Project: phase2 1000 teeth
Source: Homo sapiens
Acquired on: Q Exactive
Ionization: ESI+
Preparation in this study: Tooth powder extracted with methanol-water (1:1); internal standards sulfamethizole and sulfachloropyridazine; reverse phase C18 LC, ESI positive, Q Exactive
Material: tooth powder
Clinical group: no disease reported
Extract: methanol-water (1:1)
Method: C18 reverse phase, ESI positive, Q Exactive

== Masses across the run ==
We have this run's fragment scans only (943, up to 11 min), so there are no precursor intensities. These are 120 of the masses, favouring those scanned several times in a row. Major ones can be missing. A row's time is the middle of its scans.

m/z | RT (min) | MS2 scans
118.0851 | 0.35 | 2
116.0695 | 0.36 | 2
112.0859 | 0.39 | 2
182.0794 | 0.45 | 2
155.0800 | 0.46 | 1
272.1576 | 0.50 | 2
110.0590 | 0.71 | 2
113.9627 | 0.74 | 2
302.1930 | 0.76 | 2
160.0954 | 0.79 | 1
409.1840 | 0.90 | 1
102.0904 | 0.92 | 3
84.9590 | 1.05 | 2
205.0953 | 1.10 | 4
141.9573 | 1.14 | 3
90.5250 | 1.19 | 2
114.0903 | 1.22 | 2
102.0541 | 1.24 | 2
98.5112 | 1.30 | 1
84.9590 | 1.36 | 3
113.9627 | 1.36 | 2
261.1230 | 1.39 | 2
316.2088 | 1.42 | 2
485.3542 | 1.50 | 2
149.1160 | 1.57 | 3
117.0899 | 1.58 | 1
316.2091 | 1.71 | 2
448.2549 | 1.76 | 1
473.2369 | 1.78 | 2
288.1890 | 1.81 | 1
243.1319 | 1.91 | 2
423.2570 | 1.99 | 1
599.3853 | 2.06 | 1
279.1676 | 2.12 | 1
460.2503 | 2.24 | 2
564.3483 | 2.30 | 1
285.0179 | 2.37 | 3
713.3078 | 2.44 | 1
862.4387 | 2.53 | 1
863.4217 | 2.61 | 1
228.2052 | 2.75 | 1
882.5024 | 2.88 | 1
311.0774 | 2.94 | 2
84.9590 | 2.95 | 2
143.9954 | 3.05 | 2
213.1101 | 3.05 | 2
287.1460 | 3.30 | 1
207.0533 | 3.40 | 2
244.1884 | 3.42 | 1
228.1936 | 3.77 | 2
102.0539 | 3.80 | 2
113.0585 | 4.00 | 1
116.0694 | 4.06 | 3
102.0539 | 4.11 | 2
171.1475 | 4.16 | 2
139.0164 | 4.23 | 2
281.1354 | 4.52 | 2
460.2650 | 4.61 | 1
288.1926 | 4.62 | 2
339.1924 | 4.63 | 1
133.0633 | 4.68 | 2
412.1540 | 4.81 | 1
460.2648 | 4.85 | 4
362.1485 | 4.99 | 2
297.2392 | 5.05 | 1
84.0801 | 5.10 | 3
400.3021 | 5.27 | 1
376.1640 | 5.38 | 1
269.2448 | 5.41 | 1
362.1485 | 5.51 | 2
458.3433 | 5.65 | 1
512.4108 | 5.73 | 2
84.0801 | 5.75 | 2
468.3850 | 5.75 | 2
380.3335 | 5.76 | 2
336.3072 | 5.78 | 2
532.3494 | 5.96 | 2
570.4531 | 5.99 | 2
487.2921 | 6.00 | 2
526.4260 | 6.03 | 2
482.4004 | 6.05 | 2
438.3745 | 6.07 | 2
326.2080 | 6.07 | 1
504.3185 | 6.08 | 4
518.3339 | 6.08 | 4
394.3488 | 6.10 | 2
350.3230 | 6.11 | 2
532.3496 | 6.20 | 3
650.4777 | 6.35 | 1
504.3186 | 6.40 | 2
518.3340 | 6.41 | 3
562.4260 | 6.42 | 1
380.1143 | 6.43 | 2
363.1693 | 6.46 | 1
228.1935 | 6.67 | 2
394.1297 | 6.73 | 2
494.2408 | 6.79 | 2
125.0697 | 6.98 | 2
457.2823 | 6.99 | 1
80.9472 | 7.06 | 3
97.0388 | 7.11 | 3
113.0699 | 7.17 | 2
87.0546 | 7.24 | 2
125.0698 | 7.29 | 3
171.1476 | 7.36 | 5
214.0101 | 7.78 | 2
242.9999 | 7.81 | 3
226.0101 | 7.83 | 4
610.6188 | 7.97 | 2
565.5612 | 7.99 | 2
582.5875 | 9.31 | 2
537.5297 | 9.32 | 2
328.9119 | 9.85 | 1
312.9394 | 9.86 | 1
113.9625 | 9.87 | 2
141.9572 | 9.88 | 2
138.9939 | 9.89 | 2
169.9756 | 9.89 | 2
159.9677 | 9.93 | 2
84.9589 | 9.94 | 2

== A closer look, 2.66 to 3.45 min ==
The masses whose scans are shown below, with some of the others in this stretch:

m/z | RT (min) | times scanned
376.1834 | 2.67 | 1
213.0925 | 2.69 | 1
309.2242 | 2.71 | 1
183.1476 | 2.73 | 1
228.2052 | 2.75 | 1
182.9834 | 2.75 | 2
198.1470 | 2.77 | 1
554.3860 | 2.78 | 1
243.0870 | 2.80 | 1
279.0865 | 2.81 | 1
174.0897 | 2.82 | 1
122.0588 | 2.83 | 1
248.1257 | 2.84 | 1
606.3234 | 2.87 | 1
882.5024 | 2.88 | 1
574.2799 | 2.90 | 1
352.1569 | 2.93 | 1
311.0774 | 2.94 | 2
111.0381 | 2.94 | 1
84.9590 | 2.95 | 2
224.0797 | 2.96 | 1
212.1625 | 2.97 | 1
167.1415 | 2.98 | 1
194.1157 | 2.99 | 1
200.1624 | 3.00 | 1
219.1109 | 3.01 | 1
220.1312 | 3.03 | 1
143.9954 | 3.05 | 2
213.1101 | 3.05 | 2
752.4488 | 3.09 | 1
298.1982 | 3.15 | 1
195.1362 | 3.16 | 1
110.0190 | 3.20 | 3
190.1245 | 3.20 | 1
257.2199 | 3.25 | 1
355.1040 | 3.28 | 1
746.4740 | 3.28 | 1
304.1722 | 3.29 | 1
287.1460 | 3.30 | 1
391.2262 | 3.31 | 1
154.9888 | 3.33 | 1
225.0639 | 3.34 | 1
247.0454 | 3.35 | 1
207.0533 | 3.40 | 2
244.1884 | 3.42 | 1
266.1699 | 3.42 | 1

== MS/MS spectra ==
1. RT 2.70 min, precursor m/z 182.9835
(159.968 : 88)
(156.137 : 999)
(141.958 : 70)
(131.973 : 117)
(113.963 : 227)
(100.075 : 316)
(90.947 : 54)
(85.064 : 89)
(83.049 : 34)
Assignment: Likely inorganic or metal-containing ion. A better scan would help confirm this.

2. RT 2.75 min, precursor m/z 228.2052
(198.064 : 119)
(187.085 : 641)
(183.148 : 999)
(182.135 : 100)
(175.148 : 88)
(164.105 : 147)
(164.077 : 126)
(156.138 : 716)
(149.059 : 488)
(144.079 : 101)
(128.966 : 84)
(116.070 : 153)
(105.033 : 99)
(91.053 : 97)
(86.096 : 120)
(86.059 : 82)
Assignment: Mass differences fit C2H7N to 183.148. Likely formula C12H25N3O ([M+H]+, ion C12H26N3O+). A better scan would help confirm this.

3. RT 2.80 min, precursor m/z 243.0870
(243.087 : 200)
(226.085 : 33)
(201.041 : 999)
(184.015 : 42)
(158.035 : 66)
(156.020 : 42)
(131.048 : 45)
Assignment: Mass differences fit C3H6 to 201.041. Tentatively Iproclozide, CC(C)NNC(=O)COc1ccc(Cl)cc1 (C11H15ClN2O2, [M+H]+).
Possible structures for C11H15ClN2O2 [M+H]+ (probability): 68% Iproclozide, CC(C)NNC(=O)COc1ccc(Cl)cc1 | 32% something else

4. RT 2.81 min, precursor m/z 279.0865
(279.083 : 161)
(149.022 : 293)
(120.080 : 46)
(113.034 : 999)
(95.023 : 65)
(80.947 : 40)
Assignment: Low-mass fragments fit 95.023 C4H3N2O+. Candidate ion formulas, none certain: C14H16ClN2O2+ 0.77. If right, neutral C14H15ClN2O2, [M+H]+.

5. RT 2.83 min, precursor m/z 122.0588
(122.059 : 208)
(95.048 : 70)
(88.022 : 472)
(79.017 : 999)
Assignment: Composition C7H8NO+; not identified further.

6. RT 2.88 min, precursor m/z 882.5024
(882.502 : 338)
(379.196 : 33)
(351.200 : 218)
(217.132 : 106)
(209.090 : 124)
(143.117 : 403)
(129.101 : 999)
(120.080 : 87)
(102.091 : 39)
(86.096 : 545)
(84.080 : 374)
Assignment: Low-mass fragments fit 143.117 C7H15N2O+, 129.101 C6H13N2O+, 120.080 C8H10N+, 86.096 C5H12N+, 84.080 C5H10N+. Possible markers: 86.096 (leucine or isoleucine immonium), 84.080 (lysine or pipecolate immonium).

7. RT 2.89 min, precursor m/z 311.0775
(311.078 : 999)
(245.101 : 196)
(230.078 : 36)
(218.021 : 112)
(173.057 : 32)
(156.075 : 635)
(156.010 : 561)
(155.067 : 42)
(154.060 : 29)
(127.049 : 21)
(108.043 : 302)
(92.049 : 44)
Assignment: [M+H]+ of C12H14N4O4S, probably Sulfadimethoxine, COc1cc(NS(=O)(=O)c2ccc(N)cc2)nc(OC)n1. Likely class: Benzene and substituted derivatives.
Possible structures for C12H14N4O4S [M+H]+ (probability): 79% Sulfadimethoxine, COc1cc(NS(=O)(=O)c2ccc(N)cc2)nc(OC)n1 | 9% sulphamoprine, COc1cc(OC)nc(NS(=O)(=O)c2ccc(N)cc2)n1 | 5% Sulfadoxine, COc1ncnc(NS(=O)(=O)c2ccc(N)cc2)c1OC | 7% something else

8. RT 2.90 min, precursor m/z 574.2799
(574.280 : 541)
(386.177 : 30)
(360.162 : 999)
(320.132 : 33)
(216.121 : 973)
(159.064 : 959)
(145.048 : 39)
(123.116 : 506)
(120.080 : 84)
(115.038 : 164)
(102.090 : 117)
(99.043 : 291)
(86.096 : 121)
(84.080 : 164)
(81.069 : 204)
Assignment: Tentative composition C27H44NO12+.

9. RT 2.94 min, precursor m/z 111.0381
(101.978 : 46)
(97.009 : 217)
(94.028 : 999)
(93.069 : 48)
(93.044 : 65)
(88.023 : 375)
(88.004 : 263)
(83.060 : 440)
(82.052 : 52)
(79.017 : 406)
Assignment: Unknown.

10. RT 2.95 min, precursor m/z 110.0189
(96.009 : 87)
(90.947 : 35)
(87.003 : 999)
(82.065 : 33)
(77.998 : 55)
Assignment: Likely inorganic or metal-containing ion.

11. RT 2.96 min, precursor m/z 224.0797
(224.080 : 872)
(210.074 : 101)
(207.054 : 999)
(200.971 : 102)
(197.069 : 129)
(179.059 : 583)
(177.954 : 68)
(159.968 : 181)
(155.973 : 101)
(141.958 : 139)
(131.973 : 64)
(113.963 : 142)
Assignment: Mass differences fit NH3 to 207.054, HCN to 197.069, CH3NO to 179.059. Tentatively phenazine-1-carboxamide, NC(=O)c1cccc2nc3ccccc3nc12 (C13H9N3O, [M+H]+). A better scan would help confirm this.
Possible structures for C13H9N3O [M+H]+ (probability): 61% phenazine-1-carboxamide, NC(=O)c1cccc2nc3ccccc3nc12 | 39% something else

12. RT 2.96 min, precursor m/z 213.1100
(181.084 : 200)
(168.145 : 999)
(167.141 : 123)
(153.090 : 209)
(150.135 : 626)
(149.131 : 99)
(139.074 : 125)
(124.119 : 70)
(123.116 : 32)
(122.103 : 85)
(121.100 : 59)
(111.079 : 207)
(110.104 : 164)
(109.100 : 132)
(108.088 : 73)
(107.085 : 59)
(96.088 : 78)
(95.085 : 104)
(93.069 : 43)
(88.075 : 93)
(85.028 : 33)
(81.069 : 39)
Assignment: Mass differences fit CH4O to 181.084, C2H4O2 to 153.090. Composition C11H17O4+; not identified further. A better scan would help confirm this. Some main peaks are unassigned, so the spectrum may be mixed.

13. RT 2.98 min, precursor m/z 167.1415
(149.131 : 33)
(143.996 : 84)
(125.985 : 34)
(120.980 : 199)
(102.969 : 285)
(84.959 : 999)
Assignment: Composition C11H19O+; not identified further. A better scan would help confirm this. Some main peaks are unassigned, so the spectrum may be mixed.

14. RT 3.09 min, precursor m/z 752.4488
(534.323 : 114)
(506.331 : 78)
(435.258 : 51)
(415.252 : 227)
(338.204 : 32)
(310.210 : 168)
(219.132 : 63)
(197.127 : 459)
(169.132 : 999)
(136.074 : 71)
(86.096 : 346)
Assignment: Low-mass fragments fit 169.132 C9H17N2O+, 136.074 C8H10NO+, 86.096 C5H12N+. Possible markers: 86.096 (leucine or isoleucine immonium).

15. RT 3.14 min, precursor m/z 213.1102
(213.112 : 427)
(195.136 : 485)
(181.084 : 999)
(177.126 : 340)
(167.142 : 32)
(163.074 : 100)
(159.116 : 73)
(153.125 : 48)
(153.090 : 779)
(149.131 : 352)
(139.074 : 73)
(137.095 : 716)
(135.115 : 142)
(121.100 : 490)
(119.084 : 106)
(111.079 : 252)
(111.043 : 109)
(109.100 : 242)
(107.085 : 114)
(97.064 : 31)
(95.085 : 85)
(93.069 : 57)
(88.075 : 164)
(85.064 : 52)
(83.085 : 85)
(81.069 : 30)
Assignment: Composition C11H17O4+; not identified further.

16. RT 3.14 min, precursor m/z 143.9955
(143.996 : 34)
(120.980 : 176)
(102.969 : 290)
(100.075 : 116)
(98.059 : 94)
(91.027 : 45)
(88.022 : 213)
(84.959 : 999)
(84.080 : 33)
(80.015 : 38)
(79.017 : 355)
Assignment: Likely calcium adduct ion: CaC3H6NO3+.

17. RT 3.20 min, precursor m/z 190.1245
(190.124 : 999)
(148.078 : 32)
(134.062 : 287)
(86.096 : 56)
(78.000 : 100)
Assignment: Mass differences fit C3H6 to 148.078, C4H8 to 134.062. Likely formula C9H19NOS ([M+H]+, ion C9H20NOS+).

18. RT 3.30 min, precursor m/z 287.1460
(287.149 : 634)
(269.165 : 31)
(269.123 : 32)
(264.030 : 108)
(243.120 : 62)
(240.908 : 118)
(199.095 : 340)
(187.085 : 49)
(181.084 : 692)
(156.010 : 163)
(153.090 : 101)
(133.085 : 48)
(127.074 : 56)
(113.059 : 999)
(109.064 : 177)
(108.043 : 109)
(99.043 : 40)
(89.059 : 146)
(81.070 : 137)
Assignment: Low-mass fragments fit 113.059 C6H9O2+, 109.064 C7H9O+, 89.059 C4H9O2+, 81.070 C6H9+. Candidate ion formulas, none certain: C14H23O6+ 0.65. If right, neutral C14H22O6, [M+H]+.

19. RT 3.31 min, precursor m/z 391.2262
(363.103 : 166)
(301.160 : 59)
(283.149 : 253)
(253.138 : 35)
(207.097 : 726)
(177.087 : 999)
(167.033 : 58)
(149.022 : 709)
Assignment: [M+H]+ of C15H30N6O6, probably Hexa(methoxymethyl)melamine, COCN(COC)c1nc(N(COC)COC)nc(N(COC)COC)n1.
Possible structures for C15H30N6O6 [M+H]+ (probability): 79% Hexa(methoxymethyl)melamine, COCN(COC)c1nc(N(COC)COC)nc(N(COC)COC)n1 | 21% something else

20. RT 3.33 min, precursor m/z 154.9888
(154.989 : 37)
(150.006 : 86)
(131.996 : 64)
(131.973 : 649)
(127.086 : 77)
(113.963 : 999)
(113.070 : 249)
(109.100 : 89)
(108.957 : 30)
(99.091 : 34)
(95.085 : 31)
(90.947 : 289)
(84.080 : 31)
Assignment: Likely inorganic or metal-containing ion.

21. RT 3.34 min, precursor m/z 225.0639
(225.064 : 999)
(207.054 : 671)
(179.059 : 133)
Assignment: Mass differences fit H2O to 207.054, CH2O2 to 179.059. [M+H]+ of C13H8N2O2, probably phenazine-1-carboxylic acid, O=C(O)c1cccc2nc3ccccc3nc12. Likely class: Diazanaphthalenes.
Possible structures for C13H8N2O2 [M+H]+ (probability): 90% phenazine-1-carboxylic acid, O=C(O)c1cccc2nc3ccccc3nc12 | 10% something else

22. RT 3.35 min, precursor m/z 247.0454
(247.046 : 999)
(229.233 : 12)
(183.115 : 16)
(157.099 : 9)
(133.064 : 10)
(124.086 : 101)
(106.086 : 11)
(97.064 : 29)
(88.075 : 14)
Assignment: Comes out with scan 21, and together they fit one molecule, C13H8N2O2, as [M+H]+ there and [M+Na]+ here. That would make the ion C13H8N2NaO2+.

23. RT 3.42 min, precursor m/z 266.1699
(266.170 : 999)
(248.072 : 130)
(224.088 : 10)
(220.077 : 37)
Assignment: Composition C13H25NNaO3+; not identified further. Another ion of the same compound would help confirm this.

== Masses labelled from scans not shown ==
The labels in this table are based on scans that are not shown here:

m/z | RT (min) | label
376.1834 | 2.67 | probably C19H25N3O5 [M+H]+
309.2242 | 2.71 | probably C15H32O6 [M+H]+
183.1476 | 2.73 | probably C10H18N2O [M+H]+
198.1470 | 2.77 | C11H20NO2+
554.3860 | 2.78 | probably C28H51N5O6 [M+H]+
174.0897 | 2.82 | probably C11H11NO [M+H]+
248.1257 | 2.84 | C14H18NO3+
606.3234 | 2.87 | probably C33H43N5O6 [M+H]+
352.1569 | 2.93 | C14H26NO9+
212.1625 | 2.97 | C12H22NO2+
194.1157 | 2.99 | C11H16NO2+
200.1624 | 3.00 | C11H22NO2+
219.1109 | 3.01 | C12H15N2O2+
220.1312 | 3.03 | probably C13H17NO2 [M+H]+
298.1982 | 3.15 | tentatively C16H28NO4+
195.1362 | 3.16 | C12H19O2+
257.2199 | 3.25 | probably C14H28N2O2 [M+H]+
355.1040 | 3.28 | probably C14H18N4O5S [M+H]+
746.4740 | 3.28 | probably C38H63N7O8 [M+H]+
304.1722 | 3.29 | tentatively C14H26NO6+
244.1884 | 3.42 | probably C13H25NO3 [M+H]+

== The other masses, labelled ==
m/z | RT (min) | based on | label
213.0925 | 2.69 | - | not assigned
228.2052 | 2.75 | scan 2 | probably C12H25N3O [M+H]+
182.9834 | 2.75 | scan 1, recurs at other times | probably an inorganic or metal-containing ion (perhaps background, or a peak's tail)
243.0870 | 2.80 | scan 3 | tentatively Iproclozide, C11H15ClN2O2 [M+H]+
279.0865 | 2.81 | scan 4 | not assigned
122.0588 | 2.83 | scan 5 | C7H8NO+
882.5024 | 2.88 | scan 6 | not assigned
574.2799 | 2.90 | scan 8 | tentatively C27H44NO12+
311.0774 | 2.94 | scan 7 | likely Sulfadimethoxine, C12H14N4O4S [M+H]+, often an added standard
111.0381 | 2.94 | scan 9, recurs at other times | not assigned (perhaps background, or a peak's tail)
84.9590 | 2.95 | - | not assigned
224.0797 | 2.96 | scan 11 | tentatively phenazine-1-carboxamide, C13H9N3O [M+H]+
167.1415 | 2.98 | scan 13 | probably C11H19O+ (the spectrum may be mixed)
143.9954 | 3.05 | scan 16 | probably a calcium adduct ion
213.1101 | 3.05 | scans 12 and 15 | probably C11H17O4+ (the spectrum may be mixed)
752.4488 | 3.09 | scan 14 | not assigned
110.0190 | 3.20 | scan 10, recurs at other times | probably an inorganic or metal-containing ion (perhaps background, or a peak's tail)
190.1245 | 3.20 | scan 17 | probably C9H19NOS [M+H]+
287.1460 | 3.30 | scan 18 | not assigned
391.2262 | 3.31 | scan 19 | likely Hexa(methoxymethyl)melamine, C15H30N6O6 [M+H]+, usually a lab contaminant
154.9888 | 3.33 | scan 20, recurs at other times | probably an inorganic or metal-containing ion (perhaps background, or a peak's tail)
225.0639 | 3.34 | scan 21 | likely phenazine-1-carboxylic acid, C13H8N2O2 [M+H]+
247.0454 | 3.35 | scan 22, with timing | probably [M+Na]+ of the molecule that gives 225.0639 (likely phenazine-1-carboxylic acid)
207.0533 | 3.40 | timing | probably [M+H-H2O]+ of the molecule that gives 225.0639 (likely phenazine-1-carboxylic acid)
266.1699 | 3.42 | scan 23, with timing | probably [M+Na]+ of the molecule that gives 244.1884 (C13H25NO3)

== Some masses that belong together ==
- At 3.34 min, 3 masses probably come from one molecule, likely phenazine-1-carboxylic acid (C13H8N2O2): 225.0639 [M+H]+, 247.0454 [M+Na]+ and 207.0533 [M+H-H2O]+.
- At 3.42 min, 2 masses probably come from one molecule, C13H25NO3: 244.1884 [M+H]+ and 266.1699 [M+Na]+.